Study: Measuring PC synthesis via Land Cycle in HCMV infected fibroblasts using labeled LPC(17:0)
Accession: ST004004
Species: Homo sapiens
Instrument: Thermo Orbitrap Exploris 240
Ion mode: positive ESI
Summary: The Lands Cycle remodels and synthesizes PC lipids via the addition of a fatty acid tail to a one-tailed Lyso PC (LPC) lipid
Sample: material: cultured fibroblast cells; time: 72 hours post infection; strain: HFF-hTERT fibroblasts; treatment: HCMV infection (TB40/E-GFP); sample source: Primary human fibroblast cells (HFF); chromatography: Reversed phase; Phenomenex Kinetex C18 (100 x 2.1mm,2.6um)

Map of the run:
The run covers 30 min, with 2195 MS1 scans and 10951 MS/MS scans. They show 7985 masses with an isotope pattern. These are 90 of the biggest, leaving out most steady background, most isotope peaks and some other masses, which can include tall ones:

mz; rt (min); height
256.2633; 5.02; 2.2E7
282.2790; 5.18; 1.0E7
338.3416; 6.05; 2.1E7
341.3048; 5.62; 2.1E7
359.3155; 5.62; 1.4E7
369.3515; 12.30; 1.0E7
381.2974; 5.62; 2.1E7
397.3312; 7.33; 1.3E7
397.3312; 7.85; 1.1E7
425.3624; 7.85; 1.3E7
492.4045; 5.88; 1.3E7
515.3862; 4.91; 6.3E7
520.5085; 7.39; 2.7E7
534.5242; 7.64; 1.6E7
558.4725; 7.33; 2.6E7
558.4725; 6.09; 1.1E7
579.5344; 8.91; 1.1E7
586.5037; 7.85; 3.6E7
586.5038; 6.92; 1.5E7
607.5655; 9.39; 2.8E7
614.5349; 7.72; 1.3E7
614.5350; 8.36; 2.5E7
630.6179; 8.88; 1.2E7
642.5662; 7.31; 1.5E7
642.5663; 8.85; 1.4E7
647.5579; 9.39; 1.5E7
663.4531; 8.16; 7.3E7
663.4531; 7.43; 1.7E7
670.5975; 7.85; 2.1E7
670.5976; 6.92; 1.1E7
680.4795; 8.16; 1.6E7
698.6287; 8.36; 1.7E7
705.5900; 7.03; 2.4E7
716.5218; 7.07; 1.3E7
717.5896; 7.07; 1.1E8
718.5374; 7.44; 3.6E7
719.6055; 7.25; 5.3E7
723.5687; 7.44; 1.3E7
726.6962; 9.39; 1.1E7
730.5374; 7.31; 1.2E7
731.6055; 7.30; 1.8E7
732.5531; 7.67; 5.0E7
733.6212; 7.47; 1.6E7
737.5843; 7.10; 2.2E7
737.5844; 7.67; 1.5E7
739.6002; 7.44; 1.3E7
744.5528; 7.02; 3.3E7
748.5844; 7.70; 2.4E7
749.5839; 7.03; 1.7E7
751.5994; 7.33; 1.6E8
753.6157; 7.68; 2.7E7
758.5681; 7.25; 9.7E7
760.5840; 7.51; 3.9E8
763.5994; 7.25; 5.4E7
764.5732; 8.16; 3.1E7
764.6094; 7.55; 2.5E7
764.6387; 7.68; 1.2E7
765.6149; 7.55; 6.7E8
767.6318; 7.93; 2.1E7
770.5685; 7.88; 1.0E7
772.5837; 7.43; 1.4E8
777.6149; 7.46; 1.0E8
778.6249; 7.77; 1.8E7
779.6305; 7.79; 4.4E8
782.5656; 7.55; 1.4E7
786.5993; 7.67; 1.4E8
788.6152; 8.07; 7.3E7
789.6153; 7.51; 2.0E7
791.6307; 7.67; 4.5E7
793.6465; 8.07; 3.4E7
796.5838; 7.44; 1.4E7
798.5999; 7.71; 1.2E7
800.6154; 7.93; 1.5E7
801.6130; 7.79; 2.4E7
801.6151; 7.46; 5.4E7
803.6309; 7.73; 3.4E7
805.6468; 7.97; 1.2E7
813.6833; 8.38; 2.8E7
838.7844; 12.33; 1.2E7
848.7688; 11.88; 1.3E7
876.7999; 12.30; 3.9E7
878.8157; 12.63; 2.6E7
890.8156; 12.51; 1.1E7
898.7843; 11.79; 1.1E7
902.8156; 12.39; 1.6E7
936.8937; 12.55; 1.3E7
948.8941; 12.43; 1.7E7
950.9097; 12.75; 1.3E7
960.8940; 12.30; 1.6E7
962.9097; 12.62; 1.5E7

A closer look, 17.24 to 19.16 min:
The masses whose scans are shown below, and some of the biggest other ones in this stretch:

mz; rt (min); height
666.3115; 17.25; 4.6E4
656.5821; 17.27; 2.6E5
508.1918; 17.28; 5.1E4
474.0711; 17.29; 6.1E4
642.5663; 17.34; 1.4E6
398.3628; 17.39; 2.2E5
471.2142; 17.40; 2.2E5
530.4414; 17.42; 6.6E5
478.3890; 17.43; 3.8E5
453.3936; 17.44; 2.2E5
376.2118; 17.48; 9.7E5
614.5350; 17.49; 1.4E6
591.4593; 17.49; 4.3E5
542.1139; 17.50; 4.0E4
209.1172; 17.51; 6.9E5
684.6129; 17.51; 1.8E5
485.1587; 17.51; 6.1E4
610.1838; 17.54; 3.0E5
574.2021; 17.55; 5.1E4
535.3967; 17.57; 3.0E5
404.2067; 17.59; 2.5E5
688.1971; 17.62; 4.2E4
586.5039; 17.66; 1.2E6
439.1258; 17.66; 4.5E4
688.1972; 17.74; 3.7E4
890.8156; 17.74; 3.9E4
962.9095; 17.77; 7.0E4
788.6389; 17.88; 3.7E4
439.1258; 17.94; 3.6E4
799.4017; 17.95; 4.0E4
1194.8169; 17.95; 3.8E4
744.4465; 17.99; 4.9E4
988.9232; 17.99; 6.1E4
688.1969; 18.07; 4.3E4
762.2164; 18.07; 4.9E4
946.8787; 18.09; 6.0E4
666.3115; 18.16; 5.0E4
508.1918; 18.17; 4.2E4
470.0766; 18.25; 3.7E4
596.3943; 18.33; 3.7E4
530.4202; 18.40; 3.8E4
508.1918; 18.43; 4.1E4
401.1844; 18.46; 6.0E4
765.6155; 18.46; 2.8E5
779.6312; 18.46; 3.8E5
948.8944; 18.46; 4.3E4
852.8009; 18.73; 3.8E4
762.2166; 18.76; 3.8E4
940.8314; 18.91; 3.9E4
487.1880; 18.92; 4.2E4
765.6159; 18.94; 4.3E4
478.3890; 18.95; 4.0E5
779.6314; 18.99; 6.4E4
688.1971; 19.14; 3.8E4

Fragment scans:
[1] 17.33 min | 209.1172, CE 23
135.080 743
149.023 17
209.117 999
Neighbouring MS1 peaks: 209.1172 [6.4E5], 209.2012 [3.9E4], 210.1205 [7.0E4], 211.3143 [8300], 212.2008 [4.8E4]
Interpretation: Ion C12H17O3+, likely [M+H]+ of C12H16O3; structure open. (p = 0.84).
Fragment ions:
  209.117 = precursor
  135.080 = C9H11O+

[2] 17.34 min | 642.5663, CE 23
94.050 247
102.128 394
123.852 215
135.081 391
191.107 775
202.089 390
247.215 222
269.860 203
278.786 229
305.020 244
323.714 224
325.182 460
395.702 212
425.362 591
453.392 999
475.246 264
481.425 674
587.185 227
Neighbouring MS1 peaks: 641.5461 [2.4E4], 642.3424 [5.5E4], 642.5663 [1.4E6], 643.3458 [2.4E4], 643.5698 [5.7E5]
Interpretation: Composition C38H76NO6+; not identified further.

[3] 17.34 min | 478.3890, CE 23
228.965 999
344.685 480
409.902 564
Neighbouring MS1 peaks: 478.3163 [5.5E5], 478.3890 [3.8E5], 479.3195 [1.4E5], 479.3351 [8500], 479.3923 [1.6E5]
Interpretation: Ion formula probably C29H52NO4+. Some main peaks are unassigned, so the spectrum may be mixed. The spectrum may be mixed.

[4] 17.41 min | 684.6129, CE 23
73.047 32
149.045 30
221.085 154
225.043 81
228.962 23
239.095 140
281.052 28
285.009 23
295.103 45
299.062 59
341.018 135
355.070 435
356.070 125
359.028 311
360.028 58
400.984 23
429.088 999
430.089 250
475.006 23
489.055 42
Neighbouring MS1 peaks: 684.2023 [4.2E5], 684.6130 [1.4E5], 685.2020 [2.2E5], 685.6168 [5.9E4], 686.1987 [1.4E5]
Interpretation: Reads as siloxane background ion. (p = 0.95) The spectrum may be mixed.

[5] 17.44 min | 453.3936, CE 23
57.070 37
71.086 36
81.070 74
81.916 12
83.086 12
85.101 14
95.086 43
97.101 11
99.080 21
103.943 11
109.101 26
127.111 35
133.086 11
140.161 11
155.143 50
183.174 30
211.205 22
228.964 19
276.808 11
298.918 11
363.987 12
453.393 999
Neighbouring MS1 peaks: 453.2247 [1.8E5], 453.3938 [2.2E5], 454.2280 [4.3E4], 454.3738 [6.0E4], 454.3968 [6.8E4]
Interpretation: Ion formula probably C28H53O4+.
Fragment ions:
  453.393 = precursor
  211.205 = C14H27O+
  183.174 = C12H23O+
  155.143 = C10H19O+
  127.111 = C8H15O+
  109.101 = C8H13+
  99.080 = C6H11O+
  97.101 = C7H13+
  95.086 = C7H11+
  85.101 = C6H13+
  83.086 = C6H11+
  81.070 = C6H9+
  71.086 = C5H11+
  57.070 = C4H9+

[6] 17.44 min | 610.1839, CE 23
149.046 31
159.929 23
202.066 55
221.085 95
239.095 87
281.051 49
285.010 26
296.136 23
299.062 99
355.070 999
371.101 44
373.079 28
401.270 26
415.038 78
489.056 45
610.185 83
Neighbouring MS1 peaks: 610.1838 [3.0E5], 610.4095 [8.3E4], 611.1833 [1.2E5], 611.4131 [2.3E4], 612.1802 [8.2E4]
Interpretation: Reads as siloxane background ion. (p = 0.95)

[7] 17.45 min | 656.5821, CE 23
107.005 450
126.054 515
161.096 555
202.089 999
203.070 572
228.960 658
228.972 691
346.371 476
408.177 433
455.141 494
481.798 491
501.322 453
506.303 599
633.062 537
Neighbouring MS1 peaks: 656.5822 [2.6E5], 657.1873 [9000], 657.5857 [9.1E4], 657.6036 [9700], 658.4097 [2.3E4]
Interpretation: Ion formula probably C39H78NO6+. This scan alone may not settle the call. Some main peaks are unassigned, so the spectrum may be mixed.

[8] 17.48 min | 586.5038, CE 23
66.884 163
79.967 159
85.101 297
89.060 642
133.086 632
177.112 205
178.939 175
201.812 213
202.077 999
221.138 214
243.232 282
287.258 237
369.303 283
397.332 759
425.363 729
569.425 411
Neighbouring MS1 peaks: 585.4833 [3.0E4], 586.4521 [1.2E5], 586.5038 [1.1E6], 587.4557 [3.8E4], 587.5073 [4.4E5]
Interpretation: Composition C34H68NO6+; not identified further. (p = 1.00). Class: Glycerolipids.
Fragment ions:
  425.363 = C26H49O4+
  397.332 = C24H45O4+
  287.258 = C17H35O3+
  243.232 = C15H31O2+
  85.101 = C6H13+

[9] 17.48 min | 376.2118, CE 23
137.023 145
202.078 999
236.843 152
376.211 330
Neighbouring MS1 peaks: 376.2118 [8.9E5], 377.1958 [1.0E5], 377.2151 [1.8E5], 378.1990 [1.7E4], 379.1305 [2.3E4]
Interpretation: Ion formula probably C21H30NO5+. (p = 0.60).
Fragment ions:
  376.211 = precursor
  202.078 = C16H10+•
  137.023 = C7H5O3+

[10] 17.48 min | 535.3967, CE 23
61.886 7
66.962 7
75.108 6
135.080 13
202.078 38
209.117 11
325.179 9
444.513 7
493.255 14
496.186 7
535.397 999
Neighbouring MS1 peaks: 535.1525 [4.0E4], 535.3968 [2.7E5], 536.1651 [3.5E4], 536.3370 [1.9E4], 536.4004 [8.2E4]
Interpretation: Ion formula probably C30H56NaO6+. This ion alone may not settle the call.

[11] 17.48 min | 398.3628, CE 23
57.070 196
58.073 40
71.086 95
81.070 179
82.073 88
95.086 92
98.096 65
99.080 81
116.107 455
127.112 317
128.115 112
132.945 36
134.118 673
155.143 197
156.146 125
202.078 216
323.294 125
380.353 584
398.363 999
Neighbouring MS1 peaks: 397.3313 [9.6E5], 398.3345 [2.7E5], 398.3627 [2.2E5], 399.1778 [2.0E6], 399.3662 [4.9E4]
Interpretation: A weak lead: FA 18:1 amide of diisopropanolamine, C24H47NO3, [M+H]+. (p = 0.58) The spectrum may be mixed.
Fragment ions:
  398.363 = precursor
  380.353 = C24H46NO2+
  323.294 = C21H39O2+
  155.143 = C10H19O+
  134.118 = C6H16NO2+
  127.112 = C8H15O+
  116.107 = C6H14NO+
  99.080 = C6H11O+
  98.096 = C6H12N+
  95.086 = C7H11+
  81.070 = C6H9+
  71.086 = C5H11+
  57.070 = C4H9+

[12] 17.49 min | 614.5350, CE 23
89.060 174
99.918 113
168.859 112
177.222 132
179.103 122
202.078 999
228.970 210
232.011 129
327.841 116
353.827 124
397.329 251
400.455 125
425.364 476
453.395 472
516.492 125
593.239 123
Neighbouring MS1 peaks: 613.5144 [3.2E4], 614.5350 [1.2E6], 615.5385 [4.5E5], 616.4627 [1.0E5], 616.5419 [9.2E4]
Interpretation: Composition C36H72NO6+; not identified further. This scan alone may not settle the call.

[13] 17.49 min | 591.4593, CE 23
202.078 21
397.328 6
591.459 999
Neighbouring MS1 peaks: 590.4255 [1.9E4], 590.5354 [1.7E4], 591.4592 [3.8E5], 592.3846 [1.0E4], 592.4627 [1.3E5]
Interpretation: Ion formula probably C34H64NaO6+. This scan alone may not settle the call.

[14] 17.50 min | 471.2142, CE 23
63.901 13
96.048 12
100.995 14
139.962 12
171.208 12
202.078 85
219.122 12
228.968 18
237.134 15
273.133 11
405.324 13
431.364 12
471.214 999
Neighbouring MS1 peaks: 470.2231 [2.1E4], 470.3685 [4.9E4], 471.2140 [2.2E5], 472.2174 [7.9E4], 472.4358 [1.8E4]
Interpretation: Candidate ion formulas, none certain: C23H36O8P+ 0.47.

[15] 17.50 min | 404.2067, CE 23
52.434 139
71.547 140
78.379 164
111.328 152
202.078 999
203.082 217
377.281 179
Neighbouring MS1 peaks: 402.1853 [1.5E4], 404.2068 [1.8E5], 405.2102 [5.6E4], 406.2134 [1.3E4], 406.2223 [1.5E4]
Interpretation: Ion formula probably C22H30NO6+. This scan alone may not settle the call. (p = 0.69).
Ranked candidates for C22H26O6 [M+NH4]+:
  Tofogliflozin, CCc1ccc(Cc2ccc3c(c2)C2(OC3)OC(CO)C(O)C(O)C2O)cc1, p=24%
  not listed, p=76%
Fragment ions:
  202.078 = C16H10+•

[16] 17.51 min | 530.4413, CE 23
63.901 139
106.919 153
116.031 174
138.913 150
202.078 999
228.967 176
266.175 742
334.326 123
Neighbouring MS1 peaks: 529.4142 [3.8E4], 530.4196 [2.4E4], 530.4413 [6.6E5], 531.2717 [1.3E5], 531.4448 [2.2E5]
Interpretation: Ion formula probably C30H60NO6+. This scan alone may not settle the call.

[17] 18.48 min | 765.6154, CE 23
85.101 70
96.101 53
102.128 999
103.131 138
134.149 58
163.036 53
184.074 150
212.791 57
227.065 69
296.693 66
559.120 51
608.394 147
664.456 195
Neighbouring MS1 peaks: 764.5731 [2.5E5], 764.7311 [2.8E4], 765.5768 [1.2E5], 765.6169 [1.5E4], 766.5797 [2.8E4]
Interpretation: Unassigned. The spectrum may be mixed.

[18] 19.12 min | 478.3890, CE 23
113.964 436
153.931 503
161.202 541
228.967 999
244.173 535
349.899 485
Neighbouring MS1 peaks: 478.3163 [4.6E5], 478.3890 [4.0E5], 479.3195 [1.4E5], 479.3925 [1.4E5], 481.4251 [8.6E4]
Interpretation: Ion formula probably C29H52NO4+. This scan alone may not settle the call. Some main peaks are unassigned, so the spectrum may be mixed. The spectrum may be mixed.

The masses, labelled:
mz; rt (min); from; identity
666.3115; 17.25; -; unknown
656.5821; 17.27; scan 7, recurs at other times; tentatively C39H78NO6+ (the spectrum may be mixed) (perhaps background, or a peak's tail)
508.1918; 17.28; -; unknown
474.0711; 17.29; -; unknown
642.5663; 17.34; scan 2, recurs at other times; probably C38H76NO6+ (perhaps background, or a peak's tail)
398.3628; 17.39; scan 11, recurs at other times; tentatively FA 18:1 amide of diisopropanolamine, C24H47NO3 [M+H]+ (the spectrum may be mixed), usually a lab contaminant (perhaps background, or a peak's tail)
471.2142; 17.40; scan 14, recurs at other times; unknown (perhaps background, or a peak's tail)
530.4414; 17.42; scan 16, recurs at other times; tentatively C30H60NO6+ (perhaps background, or a peak's tail)
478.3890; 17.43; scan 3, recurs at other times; tentatively C29H52NO4+ (the spectrum may be mixed) (perhaps background, or a peak's tail)
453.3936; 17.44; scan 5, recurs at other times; tentatively C28H53O4+ (perhaps background, or a peak's tail)
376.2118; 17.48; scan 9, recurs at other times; tentatively C21H30NO5+ (perhaps background, or a peak's tail)
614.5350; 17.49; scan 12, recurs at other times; probably C36H72NO6+ (perhaps background, or a peak's tail)
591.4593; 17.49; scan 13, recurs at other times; tentatively C34H64NaO6+ (perhaps background, or a peak's tail)
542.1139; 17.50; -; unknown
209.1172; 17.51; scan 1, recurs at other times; probably C12H16O3 [M+H]+ (perhaps background, or a peak's tail)
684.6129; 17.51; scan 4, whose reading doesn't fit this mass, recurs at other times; unknown (perhaps background, or a peak's tail)
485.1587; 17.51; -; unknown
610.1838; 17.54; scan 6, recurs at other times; probably a siloxane background ion (perhaps background, or a peak's tail)
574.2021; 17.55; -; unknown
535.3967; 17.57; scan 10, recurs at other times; tentatively C30H56NaO6+ (perhaps background, or a peak's tail)
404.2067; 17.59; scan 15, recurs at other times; tentatively C22H30NO6+ (perhaps background, or a peak's tail)
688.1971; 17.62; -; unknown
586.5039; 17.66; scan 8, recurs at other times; C34H68NO6+ (perhaps background, or a peak's tail)
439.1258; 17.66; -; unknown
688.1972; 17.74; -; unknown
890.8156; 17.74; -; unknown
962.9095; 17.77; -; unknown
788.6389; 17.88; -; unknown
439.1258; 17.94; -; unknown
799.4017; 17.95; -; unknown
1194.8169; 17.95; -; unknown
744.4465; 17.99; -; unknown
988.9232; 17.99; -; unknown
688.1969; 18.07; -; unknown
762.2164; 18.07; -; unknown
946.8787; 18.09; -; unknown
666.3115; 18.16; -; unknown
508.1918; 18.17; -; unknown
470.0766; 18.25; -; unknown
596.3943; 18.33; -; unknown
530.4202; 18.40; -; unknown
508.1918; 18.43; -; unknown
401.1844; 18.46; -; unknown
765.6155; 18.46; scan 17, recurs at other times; unknown (perhaps background, or a peak's tail)
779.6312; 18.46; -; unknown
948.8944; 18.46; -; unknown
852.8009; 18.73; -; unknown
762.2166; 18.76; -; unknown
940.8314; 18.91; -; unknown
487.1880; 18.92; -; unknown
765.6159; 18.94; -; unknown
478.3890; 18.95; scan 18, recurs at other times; tentatively C29H52NO4+ (the spectrum may be mixed) (perhaps background, or a peak's tail)
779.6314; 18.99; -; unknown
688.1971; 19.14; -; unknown